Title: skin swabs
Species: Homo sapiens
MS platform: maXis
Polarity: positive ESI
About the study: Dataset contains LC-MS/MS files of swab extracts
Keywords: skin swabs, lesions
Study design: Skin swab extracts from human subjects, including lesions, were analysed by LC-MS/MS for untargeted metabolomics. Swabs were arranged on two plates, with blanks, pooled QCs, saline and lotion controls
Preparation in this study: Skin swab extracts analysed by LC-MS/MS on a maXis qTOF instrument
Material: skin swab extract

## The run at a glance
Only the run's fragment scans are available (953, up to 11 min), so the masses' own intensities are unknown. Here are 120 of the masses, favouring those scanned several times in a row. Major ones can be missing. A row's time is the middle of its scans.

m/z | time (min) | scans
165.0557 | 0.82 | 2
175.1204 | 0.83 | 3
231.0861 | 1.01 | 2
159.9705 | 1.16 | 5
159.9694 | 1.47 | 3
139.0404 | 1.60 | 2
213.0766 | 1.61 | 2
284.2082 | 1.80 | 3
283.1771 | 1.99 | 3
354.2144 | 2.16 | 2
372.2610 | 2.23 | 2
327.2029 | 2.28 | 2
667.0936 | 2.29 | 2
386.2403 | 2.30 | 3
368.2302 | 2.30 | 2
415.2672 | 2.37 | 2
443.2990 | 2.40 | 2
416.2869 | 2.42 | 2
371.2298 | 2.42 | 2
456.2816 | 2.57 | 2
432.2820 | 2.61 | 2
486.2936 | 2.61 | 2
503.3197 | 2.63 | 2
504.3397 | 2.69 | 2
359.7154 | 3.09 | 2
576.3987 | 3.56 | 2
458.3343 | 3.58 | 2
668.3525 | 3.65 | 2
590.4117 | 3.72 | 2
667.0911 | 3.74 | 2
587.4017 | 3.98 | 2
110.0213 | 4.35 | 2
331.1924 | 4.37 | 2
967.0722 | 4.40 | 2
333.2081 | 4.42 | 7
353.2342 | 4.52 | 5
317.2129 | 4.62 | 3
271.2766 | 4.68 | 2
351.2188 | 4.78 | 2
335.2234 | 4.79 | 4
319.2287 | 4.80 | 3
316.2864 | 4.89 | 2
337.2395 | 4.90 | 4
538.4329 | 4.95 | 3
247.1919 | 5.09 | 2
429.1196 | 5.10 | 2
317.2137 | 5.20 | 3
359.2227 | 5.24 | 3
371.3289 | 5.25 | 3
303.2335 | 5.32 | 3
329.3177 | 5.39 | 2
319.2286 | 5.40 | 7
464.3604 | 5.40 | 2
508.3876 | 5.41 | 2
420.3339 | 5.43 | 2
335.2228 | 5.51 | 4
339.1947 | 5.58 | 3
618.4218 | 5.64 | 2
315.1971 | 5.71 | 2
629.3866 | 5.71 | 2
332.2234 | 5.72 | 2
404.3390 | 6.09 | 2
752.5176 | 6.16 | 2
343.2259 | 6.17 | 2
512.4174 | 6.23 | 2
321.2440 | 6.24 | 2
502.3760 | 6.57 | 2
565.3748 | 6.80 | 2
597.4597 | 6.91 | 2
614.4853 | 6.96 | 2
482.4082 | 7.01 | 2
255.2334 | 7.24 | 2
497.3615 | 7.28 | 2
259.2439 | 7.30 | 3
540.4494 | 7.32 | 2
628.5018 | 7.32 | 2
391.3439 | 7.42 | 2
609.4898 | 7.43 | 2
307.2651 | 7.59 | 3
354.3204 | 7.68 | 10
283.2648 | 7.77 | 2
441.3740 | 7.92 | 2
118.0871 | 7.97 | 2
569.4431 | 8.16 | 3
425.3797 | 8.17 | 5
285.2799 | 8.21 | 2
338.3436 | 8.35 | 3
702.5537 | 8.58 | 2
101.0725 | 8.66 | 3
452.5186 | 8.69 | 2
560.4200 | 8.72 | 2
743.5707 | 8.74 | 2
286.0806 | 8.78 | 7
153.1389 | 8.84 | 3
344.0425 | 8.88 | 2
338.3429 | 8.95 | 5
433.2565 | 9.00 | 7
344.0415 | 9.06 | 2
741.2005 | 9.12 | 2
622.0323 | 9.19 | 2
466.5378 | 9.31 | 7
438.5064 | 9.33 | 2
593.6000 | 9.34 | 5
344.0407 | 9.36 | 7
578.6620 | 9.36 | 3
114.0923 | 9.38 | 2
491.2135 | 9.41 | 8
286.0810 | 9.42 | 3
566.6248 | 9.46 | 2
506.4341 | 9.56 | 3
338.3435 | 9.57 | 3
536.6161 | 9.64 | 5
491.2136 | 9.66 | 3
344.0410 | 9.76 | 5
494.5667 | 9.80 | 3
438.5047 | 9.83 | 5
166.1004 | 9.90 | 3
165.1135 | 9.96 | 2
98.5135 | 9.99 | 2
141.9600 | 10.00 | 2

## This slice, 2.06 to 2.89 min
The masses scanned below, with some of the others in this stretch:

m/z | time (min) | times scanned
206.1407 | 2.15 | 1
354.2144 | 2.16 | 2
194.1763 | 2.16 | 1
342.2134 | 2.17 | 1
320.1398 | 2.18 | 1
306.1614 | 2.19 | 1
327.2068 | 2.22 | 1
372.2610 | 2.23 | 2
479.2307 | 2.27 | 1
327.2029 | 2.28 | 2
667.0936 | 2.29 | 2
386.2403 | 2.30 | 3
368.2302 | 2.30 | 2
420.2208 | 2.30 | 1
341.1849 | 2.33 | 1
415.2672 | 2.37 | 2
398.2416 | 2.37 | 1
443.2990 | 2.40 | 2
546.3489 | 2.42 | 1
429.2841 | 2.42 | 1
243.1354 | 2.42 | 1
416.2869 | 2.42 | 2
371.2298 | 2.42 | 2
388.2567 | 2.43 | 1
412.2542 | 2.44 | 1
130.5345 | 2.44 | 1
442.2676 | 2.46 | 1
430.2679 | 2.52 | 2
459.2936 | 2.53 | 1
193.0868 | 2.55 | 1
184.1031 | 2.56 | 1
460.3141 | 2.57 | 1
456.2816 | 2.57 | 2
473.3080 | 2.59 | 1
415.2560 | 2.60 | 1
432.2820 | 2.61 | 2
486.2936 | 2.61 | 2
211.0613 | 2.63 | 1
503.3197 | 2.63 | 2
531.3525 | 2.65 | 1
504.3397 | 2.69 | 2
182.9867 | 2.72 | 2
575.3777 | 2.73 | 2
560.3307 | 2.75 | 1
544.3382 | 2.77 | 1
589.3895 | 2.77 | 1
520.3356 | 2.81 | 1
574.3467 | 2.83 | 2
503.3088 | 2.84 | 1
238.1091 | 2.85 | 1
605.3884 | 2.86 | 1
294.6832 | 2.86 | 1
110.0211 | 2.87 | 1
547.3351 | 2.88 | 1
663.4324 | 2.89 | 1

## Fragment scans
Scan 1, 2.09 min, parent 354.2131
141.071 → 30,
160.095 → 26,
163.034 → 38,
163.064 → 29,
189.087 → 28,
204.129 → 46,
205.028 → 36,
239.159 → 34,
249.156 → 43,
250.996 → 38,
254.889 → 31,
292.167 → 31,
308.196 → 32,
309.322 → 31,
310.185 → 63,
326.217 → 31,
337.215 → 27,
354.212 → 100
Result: Tentative composition C15H32NO8+. A better scan would help confirm this.

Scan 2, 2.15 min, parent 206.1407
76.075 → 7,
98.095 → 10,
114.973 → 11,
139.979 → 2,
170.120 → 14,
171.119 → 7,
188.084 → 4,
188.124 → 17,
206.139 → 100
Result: Composition C9H20NO4+; not identified further. A better scan would help confirm this.

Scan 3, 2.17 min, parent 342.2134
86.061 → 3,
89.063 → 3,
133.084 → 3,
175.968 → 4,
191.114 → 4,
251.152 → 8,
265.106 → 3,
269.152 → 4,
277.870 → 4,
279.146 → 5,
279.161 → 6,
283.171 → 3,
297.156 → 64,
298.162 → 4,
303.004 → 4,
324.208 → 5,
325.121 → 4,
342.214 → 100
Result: Losses from the precursor: C2H7N to 297.156, C3H9NO2 to 251.152. Low-mass fragments fit 86.061 C4H8NO+. No confident formula. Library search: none.

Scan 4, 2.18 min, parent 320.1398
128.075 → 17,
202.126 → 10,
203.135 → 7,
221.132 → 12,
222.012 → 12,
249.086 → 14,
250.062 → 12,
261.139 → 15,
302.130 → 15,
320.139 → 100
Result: Tentatively Norfloxacin, CCn1cc(C(=O)O)c(=O)c2cc(F)c(N3CCNCC3)cc21 (C16H18FN3O3, [M+H]+). Estimated probability 0.62.
Assigned peaks:
- 320.139: precursor
- 302.130: C16H17FN3O2+ (H2O lost)
- 261.139: C15H18FN2O+ (CHNO2 lost)
- 250.062: C11H9FN3O3+ (C5H10 lost)
Structure candidates for C16H18FN3O3 [M+H]+, most likely first:
- Norfloxacin, CCn1cc(C(=O)O)c(=O)c2cc(F)c(N3CCNCC3)cc21 (0.62)
- not listed (0.38)

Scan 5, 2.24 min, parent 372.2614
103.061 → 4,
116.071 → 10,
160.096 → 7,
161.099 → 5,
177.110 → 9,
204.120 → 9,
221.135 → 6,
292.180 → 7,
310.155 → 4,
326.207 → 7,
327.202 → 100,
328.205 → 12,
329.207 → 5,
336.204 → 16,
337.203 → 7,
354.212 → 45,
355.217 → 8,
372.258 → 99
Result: Losses from the precursor: C2H7N to 327.202. Low-mass fragments fit 116.071 C5H10NO2+. No confident formula. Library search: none.

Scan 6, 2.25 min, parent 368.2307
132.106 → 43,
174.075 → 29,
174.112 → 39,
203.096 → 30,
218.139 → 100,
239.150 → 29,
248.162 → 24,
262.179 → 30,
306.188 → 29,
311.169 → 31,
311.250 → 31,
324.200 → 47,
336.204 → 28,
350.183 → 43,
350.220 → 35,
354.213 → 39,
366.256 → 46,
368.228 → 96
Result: Tentative composition C16H34NO8+. Another ion of the same compound would help confirm this. Estimated probability 0.66.
Assigned peaks:
- 368.228: precursor
- 354.213: C15H32NO8+ (CH2 lost)
- 350.220: C16H32NO7+ (H2O lost)
- 336.204: C15H30NO7+ (CH4O lost)
- 324.200: C14H30NO7+ (C2H4O lost)
- 311.169: C13H27O8+ (C3H7N lost)
- 306.188: C14H28NO6+ (C2H6O2 lost)
- 239.150: C10H23O6+
- 218.139: C10H20NO4+
- 174.112: C8H16NO3+
- 174.075: C7H12NO4+

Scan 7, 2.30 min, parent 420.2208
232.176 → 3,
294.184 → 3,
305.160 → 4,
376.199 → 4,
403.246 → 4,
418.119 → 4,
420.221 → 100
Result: Tentative composition C17H35NNaO9+. Another ion of the same compound would help confirm this.

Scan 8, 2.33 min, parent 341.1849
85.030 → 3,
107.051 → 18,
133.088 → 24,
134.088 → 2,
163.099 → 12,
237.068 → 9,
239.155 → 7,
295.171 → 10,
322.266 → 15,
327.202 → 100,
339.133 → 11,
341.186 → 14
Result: Tentative composition C15H25N4O5+. Another ion of the same compound would help confirm this. Some main peaks are unassigned, so the spectrum may be mixed.

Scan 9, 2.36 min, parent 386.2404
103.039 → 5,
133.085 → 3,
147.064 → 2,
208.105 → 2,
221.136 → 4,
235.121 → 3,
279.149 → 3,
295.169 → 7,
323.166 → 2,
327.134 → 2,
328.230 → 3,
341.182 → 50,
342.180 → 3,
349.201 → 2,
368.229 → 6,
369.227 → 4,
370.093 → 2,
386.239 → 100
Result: Tentative composition C20H33N3NaO3+. A better scan would help confirm this. Estimated probability 0.70.
Assigned peaks:
- 386.239: precursor
- 368.229: C20H31N3NaO2+ (H2O lost)
- 342.180: C17H25N3NaO3+ (C3H8 lost)
- 341.182: C18H26N2NaO3+ (C2H7N lost)
- 295.169: C18H24NaO2+ (C2H9N3O lost)
- 103.039: C4H7O3+

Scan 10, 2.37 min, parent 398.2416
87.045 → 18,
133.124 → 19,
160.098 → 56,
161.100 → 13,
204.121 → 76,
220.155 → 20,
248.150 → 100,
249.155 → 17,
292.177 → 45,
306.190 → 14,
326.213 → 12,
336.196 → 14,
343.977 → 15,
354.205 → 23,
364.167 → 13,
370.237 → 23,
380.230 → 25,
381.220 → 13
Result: Losses from the precursor: H2O to 380.230. Low-mass fragments fit 133.124 C7H17O2+, 87.045 C4H7O2+. No confident formula. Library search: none.

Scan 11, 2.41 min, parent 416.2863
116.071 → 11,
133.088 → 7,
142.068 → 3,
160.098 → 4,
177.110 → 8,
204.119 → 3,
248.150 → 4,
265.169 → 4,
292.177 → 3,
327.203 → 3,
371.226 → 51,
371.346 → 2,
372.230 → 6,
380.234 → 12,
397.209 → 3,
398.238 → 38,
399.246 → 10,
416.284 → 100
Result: Losses from the precursor: C2H7N to 371.226. Low-mass fragments fit 116.071 C5H10NO2+. No confident formula. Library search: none.

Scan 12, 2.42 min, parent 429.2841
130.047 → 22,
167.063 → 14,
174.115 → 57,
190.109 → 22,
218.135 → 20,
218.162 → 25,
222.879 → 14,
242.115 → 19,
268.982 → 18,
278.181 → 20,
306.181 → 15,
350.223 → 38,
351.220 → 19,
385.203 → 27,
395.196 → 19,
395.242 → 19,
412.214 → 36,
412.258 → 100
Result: Losses from the precursor: NH3 to 412.258. Tentative formulas, best first: C24H37N4O3+, score 0.27. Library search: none.

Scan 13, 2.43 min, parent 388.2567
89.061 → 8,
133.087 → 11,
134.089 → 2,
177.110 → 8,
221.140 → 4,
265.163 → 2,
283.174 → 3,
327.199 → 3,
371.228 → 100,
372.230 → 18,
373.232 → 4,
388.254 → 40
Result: [M+NH4]+ of C16H34O9, probably Octaethylene glycol, OCCOCCOCCOCCOCCOCCOCCOCCO. Estimated probability 0.89. Likely class: Organooxygen compounds.
Assigned peaks:
- 388.254: precursor
- 371.228: C16H35O9+ (NH3 lost)
- 177.110: C8H17O4+ (piece *CCOCCOCCOCCO)
- 133.087: C6H13O3+ (piece *CCOCCOCCO)
- 89.061: C4H9O2+ (piece *CCOCCO)
Structure candidates for C16H34O9 [M+NH4]+, most likely first:
- Octaethylene glycol, OCCOCCOCCOCCOCCOCCOCCOCCO (0.89)
- not listed (0.11)

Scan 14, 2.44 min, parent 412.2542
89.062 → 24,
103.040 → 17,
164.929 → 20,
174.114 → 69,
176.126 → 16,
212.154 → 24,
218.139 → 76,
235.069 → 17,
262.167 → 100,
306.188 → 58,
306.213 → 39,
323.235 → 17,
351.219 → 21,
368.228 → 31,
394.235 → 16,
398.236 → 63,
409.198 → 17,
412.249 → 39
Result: Composition C18H38NO9+; not identified further. Another ion of the same compound would help confirm this. Estimated probability 0.92.
Assigned peaks:
- 412.249: precursor
- 398.236: C17H36NO9+ (CH2 lost)
- 368.228: C16H34NO8+ (C2H4O lost)
- 306.188: C14H28NO6+
- 262.167: C12H24NO5+
- 218.139: C10H20NO4+
- 176.126: C8H18NO3+
- 174.114: C8H16NO3+
- 103.040: C4H7O3+

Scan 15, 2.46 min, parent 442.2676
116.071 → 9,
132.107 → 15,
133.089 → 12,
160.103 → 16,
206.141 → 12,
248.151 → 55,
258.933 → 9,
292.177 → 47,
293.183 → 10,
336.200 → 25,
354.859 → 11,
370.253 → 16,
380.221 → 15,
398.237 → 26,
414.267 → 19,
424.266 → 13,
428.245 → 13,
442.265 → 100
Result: Tentative composition C19H40NO10+. A better scan would help confirm this. Estimated probability 0.66.
Assigned peaks:
- 428.245: C18H38NO10+ (CH2 lost)
- 414.267: C18H40NO9+ (CO lost)
- 398.237: C17H36NO9+ (C2H4O lost)
- 336.200: C15H30NO7+
- 292.177: C13H26NO6+
- 248.151: C11H22NO5+
- 206.141: C9H20NO4+
- 116.071: C5H10NO2+
Structure candidates for C19H39NO10 [M+H]+, most likely first:
- O=CN(CCOCCOCCOCCO)CCOCCOCCOCCOCCO (in silico) (0.12)
- not listed (0.88)

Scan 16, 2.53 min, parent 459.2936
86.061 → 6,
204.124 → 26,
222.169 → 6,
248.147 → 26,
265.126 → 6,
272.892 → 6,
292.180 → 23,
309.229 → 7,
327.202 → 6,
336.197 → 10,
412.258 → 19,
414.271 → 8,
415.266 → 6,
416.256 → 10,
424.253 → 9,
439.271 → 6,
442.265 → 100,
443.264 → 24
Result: Losses from the precursor: NH3 to 442.265. Low-mass fragments fit 86.061 C4H8NO+. Tentative formulas, best first: C25H39N4O4+, score 0.48; C23H40N4NaO4+, score 0.12. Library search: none.

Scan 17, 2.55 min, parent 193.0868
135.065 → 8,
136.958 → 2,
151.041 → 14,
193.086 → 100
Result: Composition C11H13O3+; not identified further. A better scan would help confirm this.

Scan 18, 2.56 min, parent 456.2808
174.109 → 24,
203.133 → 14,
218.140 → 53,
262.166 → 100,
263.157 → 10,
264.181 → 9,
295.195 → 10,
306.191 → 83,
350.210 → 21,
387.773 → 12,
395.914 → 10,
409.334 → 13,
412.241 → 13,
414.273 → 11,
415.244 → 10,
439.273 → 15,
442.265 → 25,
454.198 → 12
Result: Composition C20H42NO10+; not identified further. Another ion of the same compound would help confirm this. Estimated probability 0.91.
Assigned peaks:
- 442.265: C19H40NO10+ (CH2 lost)
- 414.273: C18H40NO9+ (C2H2O lost)
- 306.191: C14H28NO6+
- 264.181: C12H26NO5+
- 262.166: C12H24NO5+
- 218.140: C10H20NO4+

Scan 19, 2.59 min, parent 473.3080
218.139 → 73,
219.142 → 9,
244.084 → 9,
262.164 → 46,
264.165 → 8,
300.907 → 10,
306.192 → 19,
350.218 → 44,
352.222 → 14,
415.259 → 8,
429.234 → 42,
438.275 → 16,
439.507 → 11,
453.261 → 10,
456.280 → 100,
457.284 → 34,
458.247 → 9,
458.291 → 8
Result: Composition C20H45N2O10+; not identified further. Another ion of the same compound would help confirm this. Estimated probability 0.96.
Assigned peaks:
- 456.280: C20H42NO10+ (NH3 lost)
- 218.139: C10H20NO4+

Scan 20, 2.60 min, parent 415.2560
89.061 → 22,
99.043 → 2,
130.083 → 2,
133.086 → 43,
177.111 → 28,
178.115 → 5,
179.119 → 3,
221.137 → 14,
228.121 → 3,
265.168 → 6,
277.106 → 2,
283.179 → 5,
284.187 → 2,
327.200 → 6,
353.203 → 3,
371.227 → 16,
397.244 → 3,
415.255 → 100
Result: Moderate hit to Nonaethylene glycol, OCCOCCOCCOCCOCCOCCOCCOCCOCCO; C18H38O10 as [M+H]+. The formula is firmer than the structure. (Organooxygen compounds).
Assigned peaks:
- 415.255: precursor
- 397.244: C18H37O9+ (H2O lost)
- 371.227: C16H35O9+ (C2H4O lost)
- 327.200: C14H31O8+ (C4H8O2 lost)
- 221.137: C10H21O5+
- 177.111: C8H17O4+
- 133.086: C6H13O3+
- 89.061: C4H9O2+

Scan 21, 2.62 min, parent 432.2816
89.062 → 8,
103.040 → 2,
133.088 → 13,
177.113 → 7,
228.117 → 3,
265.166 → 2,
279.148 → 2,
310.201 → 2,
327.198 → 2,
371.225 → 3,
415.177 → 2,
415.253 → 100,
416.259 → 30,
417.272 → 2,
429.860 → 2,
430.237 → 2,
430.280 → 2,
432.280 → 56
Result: Comes out with scan 20, and the two masses fit one molecule, C18H38O10, as [M+H]+ there and [M+NH4]+ here. [M+NH4]+ of C18H38O10, probably Nonaethylene glycol, OCCOCCOCCOCCOCCOCCOCCOCCOCCO. Estimated probability 0.84. Likely class: Organooxygen compounds.
Assigned peaks:
- 432.280: precursor
- 415.253: C18H39O10+ (NH3 lost)
- 177.113: C8H17O4+ (piece *CCOCCOCCOCCO)
Structure candidates for C18H38O10 [M+NH4]+, most likely first:
- Nonaethylene glycol, OCCOCCOCCOCCOCCOCCOCCOCCOCCO (0.84)
- not listed (0.16)

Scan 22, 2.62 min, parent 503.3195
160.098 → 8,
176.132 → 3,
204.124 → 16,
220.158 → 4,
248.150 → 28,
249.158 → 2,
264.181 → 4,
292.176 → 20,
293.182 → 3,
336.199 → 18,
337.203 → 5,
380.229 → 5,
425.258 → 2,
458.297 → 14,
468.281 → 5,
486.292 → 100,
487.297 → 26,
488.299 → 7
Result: Losses from the precursor: NH3 to 486.292, CH3NO to 458.297. No confident formula. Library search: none.

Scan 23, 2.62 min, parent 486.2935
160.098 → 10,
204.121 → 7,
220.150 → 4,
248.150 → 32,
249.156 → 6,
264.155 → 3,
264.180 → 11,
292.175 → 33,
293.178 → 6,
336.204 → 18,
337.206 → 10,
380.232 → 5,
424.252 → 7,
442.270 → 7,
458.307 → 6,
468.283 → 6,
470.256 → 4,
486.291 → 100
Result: Losses from the precursor: H2O to 468.283. No confident formula. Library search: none.

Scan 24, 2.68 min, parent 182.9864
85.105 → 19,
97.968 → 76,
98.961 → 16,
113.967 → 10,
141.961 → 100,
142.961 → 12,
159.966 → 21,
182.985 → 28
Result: Reads as inorganic or metal-containing ion. Estimated probability 0.80.

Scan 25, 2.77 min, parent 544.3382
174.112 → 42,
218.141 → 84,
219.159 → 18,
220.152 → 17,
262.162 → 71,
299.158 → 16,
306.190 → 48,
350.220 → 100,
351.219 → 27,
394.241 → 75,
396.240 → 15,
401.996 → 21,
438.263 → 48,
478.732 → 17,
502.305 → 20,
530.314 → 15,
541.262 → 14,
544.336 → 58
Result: Tentative formulas, best first: C28H51NO7P+, score 0.25. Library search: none.

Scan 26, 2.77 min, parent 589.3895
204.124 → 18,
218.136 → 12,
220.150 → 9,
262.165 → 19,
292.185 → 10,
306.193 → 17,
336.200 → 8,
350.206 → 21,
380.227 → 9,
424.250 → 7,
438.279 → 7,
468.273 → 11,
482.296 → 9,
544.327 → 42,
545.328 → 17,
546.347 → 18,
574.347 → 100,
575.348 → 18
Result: Tentative composition C26H57N2O12+. Another ion of the same compound would help confirm this. Estimated probability 0.52.
Assigned peaks:
- 546.347: C24H52NO12+ (C2H5N lost)
- 544.327: C24H50NO12+ (C2H7N lost)
- 306.193: C14H28NO6+
- 262.165: C12H24NO5+
- 218.136: C10H20NO4+
- 204.124: C9H18NO4+

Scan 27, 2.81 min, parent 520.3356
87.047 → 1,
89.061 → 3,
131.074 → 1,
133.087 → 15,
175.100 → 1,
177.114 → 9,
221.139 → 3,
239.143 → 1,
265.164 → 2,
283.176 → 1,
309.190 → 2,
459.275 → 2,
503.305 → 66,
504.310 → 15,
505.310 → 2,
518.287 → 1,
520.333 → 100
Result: [M+NH4]+ of C22H46O12, probably undecaethylene glycol, OCCOCCOCCOCCOCCOCCOCCOCCOCCOCCOCCO. Estimated probability 0.86. Likely class: Organooxygen compounds.
Assigned peaks:
- 520.333: precursor
- 503.305: C22H47O12+ (NH3 lost)
- 221.139: C10H21O5+ (piece *CCOCCOCCOCCOCCO)
- 133.087: C6H13O3+ (piece *CCOCCOCCO)
- 89.061: C4H9O2+ (piece *CCOCCO)
Structure candidates for C22H46O12 [M+NH4]+, most likely first:
- undecaethylene glycol, OCCOCCOCCOCCOCCOCCOCCOCCOCCOCCOCCO (0.86)
- not listed (0.14)

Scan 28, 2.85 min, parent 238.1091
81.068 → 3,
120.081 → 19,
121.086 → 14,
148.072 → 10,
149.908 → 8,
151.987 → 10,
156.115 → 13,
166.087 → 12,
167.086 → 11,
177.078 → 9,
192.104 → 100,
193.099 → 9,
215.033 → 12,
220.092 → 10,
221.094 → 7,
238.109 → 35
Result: Tentative composition C12H16NO4+.

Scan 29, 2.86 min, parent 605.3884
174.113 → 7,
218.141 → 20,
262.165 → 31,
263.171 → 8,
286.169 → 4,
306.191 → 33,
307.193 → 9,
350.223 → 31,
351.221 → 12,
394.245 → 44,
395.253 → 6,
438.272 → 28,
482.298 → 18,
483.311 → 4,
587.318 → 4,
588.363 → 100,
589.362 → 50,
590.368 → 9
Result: Tentative composition C26H57N2O13+. Another ion of the same compound would help confirm this. Estimated probability 0.83.
Assigned peaks:
- 588.363: C26H54NO13+ (NH3 lost)
- 306.191: C14H28NO6+
- 262.165: C12H24NO5+
- 174.113: C8H16NO3+

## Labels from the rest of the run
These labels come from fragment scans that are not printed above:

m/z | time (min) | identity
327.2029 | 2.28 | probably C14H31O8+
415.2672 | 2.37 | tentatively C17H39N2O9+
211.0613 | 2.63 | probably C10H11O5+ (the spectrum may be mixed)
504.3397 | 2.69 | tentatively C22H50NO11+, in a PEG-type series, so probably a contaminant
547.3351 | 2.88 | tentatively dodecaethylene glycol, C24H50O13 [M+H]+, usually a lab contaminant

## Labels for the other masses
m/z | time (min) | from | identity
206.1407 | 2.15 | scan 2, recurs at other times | probably C9H20NO4+ (perhaps background, or a peak's tail)
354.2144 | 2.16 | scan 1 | tentatively C15H32NO8+, in a PEG-type series, so probably a contaminant
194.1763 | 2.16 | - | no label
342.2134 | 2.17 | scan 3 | no label
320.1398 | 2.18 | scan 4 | tentatively Norfloxacin, C16H18FN3O3 [M+H]+
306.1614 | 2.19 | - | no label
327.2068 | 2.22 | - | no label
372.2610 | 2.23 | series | probably a PEG-type polymer or detergent, one of a series with steps of C2H4O
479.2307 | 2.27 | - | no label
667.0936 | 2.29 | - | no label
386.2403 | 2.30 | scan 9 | tentatively C20H33N3NaO3+
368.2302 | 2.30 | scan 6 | tentatively C16H34NO8+
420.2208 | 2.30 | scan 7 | tentatively C17H35NNaO9+
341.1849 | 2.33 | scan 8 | tentatively C15H25N4O5+ (the spectrum may be mixed)
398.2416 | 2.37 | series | probably a PEG-type polymer or detergent, one of a series with steps of C2H4O
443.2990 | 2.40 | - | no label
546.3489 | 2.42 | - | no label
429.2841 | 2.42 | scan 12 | no label
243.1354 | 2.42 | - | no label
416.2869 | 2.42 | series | probably a PEG-type polymer or detergent, one of a series with steps of C2H4O
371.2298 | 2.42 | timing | probably [M+H]+ of the molecule that gives 388.2567 (likely Octaethylene glycol), usually a lab contaminant
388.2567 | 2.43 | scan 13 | likely Octaethylene glycol, C16H34O9 [M+NH4]+, usually a lab contaminant
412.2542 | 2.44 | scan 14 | probably C18H38NO9+
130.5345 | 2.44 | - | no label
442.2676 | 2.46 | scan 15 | tentatively C19H40NO10+, in a PEG-type series, so probably a contaminant
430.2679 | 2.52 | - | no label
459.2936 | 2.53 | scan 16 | no label
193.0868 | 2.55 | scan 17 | probably C11H13O3+
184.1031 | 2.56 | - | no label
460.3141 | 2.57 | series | probably a PEG-type polymer or detergent, one of a series with steps of C2H4O
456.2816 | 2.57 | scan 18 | probably C20H42NO10+
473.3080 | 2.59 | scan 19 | probably C20H45N2O10+
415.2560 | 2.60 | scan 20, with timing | probably [M+H]+ of the molecule that gives 432.2820 (likely Nonaethylene glycol), usually a lab contaminant
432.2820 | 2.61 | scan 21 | likely Nonaethylene glycol, C18H38O10 [M+NH4]+, usually a lab contaminant
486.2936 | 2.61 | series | probably a PEG-type polymer or detergent, one of a series with steps of C2H4O
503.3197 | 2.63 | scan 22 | no label
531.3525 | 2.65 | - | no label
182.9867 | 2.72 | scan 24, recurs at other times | probably an inorganic or metal-containing ion (perhaps background, or a peak's tail)
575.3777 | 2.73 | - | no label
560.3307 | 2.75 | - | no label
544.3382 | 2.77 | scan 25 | no label
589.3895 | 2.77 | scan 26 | tentatively C26H57N2O12+
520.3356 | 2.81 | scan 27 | likely undecaethylene glycol, C22H46O12 [M+NH4]+, usually a lab contaminant
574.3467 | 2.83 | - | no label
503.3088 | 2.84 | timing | probably [M+H]+ of the molecule that gives 520.3356 (likely undecaethylene glycol), usually a lab contaminant
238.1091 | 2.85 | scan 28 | tentatively C12H16NO4+
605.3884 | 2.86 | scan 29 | tentatively C26H57N2O13+
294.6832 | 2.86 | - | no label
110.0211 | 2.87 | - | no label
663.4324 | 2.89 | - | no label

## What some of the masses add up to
- At 2.43 min, 2 masses probably come from one molecule, likely Octaethylene glycol (C16H34O9), usually a lab contaminant: 388.2567 [M+NH4]+ and 371.2298 [M+H]+.
- At 2.61 min, 2 masses probably come from one molecule, likely Nonaethylene glycol (C18H38O10), usually a lab contaminant: 432.2820 [M+NH4]+ and 415.2560 [M+H]+.
- At 2.81 min, 2 masses probably come from one molecule, likely undecaethylene glycol (C22H46O12), usually a lab contaminant: 520.3356 [M+NH4]+ and 503.3088 [M+H]+.